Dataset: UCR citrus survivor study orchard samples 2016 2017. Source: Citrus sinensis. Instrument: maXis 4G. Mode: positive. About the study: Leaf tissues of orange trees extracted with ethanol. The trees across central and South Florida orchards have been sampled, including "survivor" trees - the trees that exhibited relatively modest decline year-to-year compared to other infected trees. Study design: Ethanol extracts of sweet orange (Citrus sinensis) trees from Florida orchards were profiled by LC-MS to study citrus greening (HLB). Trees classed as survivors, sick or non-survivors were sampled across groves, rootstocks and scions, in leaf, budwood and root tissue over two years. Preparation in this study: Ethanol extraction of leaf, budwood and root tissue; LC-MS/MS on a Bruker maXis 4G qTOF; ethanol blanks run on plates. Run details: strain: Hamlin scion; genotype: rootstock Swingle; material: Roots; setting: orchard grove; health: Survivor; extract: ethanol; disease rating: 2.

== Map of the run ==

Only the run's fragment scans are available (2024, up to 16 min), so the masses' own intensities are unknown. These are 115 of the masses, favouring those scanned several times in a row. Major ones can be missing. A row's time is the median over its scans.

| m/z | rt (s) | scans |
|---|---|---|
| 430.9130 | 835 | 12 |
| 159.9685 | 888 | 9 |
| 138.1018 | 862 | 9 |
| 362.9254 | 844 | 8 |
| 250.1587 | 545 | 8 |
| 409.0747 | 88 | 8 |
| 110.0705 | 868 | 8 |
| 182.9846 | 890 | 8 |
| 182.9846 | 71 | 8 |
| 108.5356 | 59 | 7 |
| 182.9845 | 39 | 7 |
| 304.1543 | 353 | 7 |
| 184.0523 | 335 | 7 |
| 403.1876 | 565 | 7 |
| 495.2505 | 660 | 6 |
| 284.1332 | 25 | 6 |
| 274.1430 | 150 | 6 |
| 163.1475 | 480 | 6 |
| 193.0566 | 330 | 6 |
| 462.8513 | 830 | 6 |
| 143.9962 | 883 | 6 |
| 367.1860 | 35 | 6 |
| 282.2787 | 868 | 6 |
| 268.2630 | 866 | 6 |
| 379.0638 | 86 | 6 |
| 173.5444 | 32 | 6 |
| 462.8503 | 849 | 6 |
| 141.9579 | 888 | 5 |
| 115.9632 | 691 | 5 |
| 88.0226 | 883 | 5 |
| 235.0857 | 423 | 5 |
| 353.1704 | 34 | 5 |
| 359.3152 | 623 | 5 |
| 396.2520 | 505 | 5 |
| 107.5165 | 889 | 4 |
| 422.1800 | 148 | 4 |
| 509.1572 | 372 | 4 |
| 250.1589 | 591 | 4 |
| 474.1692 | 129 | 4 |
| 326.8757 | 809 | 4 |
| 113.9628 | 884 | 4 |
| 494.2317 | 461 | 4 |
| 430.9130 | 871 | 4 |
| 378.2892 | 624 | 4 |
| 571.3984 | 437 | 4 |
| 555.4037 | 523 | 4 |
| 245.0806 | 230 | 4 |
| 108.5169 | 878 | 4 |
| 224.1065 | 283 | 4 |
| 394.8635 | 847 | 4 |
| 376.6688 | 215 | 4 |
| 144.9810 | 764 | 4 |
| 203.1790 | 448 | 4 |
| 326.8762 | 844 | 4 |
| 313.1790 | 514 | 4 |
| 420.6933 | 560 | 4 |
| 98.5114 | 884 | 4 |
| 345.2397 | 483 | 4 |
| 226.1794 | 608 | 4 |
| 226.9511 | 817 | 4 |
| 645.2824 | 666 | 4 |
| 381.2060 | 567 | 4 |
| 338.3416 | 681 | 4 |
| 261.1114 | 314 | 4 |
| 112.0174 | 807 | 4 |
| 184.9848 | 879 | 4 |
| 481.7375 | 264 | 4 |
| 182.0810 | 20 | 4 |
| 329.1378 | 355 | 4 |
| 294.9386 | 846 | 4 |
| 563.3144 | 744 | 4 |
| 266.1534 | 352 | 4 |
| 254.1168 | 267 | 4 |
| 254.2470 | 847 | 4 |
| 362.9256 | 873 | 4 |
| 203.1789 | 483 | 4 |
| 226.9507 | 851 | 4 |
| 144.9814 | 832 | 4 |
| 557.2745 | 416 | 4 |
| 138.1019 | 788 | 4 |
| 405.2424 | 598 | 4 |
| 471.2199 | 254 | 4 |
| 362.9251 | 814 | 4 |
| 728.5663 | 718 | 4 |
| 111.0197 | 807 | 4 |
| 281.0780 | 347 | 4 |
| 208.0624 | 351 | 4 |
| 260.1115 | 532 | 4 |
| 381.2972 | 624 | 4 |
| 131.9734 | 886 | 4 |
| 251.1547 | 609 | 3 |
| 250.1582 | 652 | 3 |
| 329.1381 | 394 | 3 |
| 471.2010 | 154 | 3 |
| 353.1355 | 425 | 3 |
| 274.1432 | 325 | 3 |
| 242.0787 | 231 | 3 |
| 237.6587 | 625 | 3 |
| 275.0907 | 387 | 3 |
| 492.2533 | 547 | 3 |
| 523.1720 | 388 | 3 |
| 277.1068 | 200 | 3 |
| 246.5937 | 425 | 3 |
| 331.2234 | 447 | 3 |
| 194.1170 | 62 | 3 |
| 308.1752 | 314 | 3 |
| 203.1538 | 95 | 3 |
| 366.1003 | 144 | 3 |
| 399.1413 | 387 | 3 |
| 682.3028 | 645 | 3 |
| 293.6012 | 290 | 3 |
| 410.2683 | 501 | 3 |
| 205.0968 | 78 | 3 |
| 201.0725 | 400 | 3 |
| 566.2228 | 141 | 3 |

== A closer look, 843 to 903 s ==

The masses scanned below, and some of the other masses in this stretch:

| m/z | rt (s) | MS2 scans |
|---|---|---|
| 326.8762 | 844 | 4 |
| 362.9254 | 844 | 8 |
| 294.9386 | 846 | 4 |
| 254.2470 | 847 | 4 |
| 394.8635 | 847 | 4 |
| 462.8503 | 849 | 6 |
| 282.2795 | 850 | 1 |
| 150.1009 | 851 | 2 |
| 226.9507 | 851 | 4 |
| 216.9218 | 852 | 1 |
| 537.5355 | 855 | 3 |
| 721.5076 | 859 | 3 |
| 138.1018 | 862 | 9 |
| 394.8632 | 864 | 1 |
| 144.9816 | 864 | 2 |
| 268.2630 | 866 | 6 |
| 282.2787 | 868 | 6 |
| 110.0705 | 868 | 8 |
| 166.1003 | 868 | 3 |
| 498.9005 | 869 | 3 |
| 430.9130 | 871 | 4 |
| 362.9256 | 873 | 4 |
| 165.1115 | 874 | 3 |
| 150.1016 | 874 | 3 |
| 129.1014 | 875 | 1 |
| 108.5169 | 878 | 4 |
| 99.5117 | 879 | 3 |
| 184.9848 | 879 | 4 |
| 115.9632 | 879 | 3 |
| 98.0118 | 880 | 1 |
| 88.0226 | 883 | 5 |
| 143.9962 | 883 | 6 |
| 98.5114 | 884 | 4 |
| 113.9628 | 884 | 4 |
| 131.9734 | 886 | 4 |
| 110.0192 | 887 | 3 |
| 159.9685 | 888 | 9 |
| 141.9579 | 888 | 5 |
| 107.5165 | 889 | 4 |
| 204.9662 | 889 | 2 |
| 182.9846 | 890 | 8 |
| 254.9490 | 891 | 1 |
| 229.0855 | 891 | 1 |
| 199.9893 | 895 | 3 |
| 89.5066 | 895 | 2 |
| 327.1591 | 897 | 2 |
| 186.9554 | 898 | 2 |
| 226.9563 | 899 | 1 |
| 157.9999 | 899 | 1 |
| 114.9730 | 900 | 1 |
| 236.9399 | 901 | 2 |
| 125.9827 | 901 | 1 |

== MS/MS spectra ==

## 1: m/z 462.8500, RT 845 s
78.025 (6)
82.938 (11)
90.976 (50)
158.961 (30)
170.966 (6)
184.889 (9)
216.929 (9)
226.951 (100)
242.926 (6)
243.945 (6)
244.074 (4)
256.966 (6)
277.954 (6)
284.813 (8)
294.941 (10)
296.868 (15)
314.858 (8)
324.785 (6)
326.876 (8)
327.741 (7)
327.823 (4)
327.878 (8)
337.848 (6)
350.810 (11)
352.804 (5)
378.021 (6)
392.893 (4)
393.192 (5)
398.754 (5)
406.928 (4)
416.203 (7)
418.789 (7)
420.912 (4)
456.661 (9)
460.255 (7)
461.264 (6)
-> Reads as inorganic or metal-containing ion. A better scan would help confirm this. (p = 0.58)

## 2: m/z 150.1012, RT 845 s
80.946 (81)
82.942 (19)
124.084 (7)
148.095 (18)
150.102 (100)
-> Best ion formula, uncertain: C8H12N3+. A better scan would help confirm this.

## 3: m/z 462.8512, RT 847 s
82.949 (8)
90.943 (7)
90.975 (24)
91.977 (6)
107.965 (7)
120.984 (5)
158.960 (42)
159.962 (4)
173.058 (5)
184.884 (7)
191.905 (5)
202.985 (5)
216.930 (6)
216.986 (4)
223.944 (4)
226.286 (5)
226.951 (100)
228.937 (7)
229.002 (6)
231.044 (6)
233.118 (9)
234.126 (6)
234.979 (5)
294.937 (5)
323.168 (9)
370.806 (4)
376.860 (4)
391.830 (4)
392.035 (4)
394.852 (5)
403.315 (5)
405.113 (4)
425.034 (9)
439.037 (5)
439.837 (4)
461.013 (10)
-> Reads as inorganic or metal-containing ion. A better scan would help confirm this. (p = 0.78)

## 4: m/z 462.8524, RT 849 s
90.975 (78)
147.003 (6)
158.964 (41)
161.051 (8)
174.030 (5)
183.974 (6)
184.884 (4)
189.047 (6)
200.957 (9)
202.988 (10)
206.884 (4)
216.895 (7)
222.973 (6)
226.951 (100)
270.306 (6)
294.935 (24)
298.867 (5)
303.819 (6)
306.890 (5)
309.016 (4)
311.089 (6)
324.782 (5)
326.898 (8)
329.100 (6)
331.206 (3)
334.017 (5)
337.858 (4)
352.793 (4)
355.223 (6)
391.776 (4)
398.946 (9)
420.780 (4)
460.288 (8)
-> Reads as inorganic or metal-containing ion. (p = 0.80)

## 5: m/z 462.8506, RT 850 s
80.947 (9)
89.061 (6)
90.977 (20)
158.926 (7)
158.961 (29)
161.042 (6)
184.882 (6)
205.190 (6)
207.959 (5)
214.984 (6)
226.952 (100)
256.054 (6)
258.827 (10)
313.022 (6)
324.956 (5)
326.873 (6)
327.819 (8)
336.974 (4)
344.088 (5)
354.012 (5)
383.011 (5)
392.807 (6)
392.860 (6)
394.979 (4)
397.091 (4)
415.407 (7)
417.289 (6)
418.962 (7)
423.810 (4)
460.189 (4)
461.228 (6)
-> Reads as inorganic or metal-containing ion. A better scan would help confirm this. (p = 0.78)

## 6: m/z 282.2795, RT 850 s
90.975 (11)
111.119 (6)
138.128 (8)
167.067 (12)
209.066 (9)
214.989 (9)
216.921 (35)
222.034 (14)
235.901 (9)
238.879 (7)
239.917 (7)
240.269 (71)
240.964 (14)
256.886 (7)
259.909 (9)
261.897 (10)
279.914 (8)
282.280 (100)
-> Best ion formula, uncertain: C18H36NO+.

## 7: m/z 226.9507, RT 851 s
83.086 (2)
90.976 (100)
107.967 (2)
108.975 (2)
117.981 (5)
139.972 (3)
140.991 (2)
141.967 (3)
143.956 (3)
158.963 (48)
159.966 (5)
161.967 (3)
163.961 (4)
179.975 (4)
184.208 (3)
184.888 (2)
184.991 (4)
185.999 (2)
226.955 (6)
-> Reads as salt cluster ion. A better scan would help confirm this. (p = 0.95)

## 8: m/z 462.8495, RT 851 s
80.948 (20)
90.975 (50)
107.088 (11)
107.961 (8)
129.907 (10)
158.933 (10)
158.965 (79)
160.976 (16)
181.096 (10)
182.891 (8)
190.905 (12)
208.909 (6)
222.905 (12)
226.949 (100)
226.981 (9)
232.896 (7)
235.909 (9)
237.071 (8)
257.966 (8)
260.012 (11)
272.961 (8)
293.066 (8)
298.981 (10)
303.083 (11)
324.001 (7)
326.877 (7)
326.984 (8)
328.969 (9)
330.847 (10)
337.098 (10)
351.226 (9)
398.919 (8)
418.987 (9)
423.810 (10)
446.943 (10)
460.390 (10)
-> Reads as inorganic or metal-containing ion. A better scan would help confirm this. (p = 0.78)

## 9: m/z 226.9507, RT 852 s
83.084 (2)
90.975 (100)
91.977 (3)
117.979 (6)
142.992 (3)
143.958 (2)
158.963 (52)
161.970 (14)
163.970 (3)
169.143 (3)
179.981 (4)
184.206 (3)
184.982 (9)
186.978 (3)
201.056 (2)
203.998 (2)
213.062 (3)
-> Reads as salt cluster ion. (p = 0.80)

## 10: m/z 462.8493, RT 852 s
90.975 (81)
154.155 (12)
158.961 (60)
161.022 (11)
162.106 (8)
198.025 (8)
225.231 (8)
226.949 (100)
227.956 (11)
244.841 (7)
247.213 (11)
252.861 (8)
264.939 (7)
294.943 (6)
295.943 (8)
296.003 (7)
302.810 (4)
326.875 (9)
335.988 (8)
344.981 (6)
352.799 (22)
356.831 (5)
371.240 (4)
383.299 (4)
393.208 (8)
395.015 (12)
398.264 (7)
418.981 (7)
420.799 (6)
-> Reads as inorganic or metal-containing ion. (p = 0.80)

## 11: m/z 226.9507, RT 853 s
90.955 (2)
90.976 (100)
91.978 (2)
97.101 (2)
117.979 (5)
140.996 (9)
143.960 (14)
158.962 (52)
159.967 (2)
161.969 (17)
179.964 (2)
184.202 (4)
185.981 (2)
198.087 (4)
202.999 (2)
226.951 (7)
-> Reads as salt cluster ion. A better scan would help confirm this. (p = 0.95)

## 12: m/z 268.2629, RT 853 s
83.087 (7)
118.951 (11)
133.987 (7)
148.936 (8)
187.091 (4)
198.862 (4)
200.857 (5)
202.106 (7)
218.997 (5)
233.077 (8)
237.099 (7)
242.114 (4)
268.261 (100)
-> Best ion formula, uncertain: C17H34NO+. A better scan would help confirm this.

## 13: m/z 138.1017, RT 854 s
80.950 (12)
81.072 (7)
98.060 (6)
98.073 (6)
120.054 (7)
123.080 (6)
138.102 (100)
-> Best ion formula, uncertain: C7H12N3+. A better scan would help confirm this.

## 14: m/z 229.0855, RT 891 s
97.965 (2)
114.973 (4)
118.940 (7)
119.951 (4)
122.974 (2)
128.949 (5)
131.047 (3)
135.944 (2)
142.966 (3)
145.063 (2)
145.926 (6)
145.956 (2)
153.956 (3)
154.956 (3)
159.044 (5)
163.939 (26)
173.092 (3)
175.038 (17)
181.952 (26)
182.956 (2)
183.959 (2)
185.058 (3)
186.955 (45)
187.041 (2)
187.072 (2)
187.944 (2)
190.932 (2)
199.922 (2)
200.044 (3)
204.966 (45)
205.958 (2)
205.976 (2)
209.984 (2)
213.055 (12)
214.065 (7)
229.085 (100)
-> C14H13O3+; most likely C14H12O3 as [M+H]+. No structure assigned. Some main peaks are unassigned, so the spectrum may be mixed.

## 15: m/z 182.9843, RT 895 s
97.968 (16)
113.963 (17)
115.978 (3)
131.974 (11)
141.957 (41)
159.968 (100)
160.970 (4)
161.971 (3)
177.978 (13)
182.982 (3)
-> Reads as inorganic or metal-containing ion. (p = 0.80)

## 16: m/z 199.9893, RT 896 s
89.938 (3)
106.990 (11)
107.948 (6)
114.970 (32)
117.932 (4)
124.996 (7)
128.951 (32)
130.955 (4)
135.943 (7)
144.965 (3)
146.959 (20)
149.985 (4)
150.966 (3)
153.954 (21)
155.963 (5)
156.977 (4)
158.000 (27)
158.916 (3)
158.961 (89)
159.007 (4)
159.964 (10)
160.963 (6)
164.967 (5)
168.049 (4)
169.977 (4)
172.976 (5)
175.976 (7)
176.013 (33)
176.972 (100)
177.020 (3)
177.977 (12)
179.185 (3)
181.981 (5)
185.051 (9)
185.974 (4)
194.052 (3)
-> Reads as inorganic or metal-containing ion. (p = 0.80)

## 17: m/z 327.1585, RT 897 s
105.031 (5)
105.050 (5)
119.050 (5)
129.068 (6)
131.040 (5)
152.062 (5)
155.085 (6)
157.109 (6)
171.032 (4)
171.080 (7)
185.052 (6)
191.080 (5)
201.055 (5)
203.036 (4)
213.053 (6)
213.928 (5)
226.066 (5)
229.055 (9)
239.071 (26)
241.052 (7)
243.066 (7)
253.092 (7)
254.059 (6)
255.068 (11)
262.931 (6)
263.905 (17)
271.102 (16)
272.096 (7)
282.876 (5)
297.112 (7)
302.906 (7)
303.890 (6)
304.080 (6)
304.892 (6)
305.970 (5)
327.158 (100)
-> C20H23O4+; most likely C20H22O4 as [M+H]+. No structure assigned.

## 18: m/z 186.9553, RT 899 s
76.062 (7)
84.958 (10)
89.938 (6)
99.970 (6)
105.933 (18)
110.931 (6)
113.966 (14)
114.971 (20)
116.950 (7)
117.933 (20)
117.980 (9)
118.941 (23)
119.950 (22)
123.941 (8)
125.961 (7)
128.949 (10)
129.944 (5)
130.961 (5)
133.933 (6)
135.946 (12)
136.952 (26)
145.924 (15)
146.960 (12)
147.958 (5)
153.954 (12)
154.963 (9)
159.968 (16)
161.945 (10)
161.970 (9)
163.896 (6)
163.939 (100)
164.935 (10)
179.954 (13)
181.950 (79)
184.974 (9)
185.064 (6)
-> Reads as inorganic or metal-containing ion. (p = 0.80)

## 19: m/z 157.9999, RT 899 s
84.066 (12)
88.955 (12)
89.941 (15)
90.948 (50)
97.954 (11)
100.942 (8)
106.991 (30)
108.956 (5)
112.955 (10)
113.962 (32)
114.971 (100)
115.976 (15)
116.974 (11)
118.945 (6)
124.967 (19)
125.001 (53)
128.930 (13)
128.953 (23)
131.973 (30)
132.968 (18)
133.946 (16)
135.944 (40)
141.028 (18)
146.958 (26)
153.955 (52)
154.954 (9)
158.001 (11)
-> Reads as inorganic or metal-containing ion. A better scan would help confirm this. (p = 0.70)

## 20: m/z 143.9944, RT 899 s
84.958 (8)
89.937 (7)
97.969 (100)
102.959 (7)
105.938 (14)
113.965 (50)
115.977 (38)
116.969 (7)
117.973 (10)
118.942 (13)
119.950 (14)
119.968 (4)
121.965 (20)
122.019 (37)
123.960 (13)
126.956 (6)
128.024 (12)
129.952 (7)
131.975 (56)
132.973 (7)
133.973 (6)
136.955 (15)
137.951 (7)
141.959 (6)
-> Reads as inorganic or metal-containing ion. (p = 0.80)

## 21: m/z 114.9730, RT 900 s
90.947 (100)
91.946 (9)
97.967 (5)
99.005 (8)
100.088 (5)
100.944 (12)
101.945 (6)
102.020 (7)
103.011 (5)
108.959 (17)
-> Reads as inorganic or metal-containing ion. (p = 0.80)

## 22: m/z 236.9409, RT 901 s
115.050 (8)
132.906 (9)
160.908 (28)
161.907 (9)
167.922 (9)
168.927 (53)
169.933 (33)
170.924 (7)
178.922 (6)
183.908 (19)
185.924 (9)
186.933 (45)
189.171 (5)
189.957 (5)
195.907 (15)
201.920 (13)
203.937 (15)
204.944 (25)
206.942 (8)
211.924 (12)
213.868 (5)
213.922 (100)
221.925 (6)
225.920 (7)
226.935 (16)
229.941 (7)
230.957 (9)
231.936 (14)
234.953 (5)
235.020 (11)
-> Reads as inorganic or metal-containing ion. A better scan would help confirm this. (p = 0.69)

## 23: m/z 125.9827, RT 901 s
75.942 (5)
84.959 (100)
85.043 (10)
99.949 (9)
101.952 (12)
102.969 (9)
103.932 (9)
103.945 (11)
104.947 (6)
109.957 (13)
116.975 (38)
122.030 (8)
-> Reads as inorganic or metal-containing ion. (p = 0.80)

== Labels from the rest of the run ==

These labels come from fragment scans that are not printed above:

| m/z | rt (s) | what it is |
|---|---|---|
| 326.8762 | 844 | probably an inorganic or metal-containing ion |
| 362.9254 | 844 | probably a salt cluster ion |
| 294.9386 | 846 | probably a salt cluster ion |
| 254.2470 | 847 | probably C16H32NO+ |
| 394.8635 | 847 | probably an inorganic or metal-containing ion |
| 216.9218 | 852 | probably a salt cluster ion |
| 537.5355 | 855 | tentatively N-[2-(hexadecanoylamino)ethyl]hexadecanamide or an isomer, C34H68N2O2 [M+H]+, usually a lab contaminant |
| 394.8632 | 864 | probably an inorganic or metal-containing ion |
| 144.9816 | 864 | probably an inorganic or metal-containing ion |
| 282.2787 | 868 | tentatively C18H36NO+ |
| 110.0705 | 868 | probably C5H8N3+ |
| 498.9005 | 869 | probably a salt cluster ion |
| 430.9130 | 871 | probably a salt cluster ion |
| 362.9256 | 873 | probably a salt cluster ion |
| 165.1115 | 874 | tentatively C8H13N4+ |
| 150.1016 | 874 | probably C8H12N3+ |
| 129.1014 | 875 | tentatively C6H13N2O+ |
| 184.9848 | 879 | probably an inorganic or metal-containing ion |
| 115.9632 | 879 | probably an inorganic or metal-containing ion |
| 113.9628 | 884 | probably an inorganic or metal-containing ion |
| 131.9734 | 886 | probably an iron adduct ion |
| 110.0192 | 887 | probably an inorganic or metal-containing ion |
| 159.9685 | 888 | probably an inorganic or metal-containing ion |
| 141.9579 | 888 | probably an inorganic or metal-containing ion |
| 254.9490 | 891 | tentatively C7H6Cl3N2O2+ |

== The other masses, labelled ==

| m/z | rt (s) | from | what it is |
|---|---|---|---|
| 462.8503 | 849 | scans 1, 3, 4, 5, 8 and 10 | probably an inorganic or metal-containing ion |
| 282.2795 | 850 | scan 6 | tentatively C18H36NO+ |
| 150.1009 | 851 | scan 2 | tentatively C8H12N3+ |
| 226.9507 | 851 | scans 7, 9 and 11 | probably a salt cluster ion |
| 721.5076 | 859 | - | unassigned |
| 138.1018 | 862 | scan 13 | tentatively C7H12N3+ |
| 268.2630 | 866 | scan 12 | tentatively C17H34NO+ |
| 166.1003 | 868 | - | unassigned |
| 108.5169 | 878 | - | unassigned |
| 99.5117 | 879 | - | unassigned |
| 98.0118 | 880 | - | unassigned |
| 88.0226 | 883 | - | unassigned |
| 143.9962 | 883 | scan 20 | probably an inorganic or metal-containing ion |
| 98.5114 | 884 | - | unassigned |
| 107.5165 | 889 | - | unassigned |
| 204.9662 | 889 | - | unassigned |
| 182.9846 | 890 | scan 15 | probably an inorganic or metal-containing ion |
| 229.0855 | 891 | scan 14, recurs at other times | probably C14H12O3 [M+H]+ (the spectrum may be mixed) (perhaps background, or a peak's tail) |
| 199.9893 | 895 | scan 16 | probably an inorganic or metal-containing ion |
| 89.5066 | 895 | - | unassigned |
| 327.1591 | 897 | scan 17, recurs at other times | probably C20H22O4 [M+H]+ (perhaps background, or a peak's tail) |
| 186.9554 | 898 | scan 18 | probably an inorganic or metal-containing ion |
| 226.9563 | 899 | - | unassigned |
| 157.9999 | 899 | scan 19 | probably an inorganic or metal-containing ion |
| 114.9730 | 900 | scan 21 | probably an inorganic or metal-containing ion |
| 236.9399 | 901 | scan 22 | probably an inorganic or metal-containing ion |
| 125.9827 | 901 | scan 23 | probably an inorganic or metal-containing ion |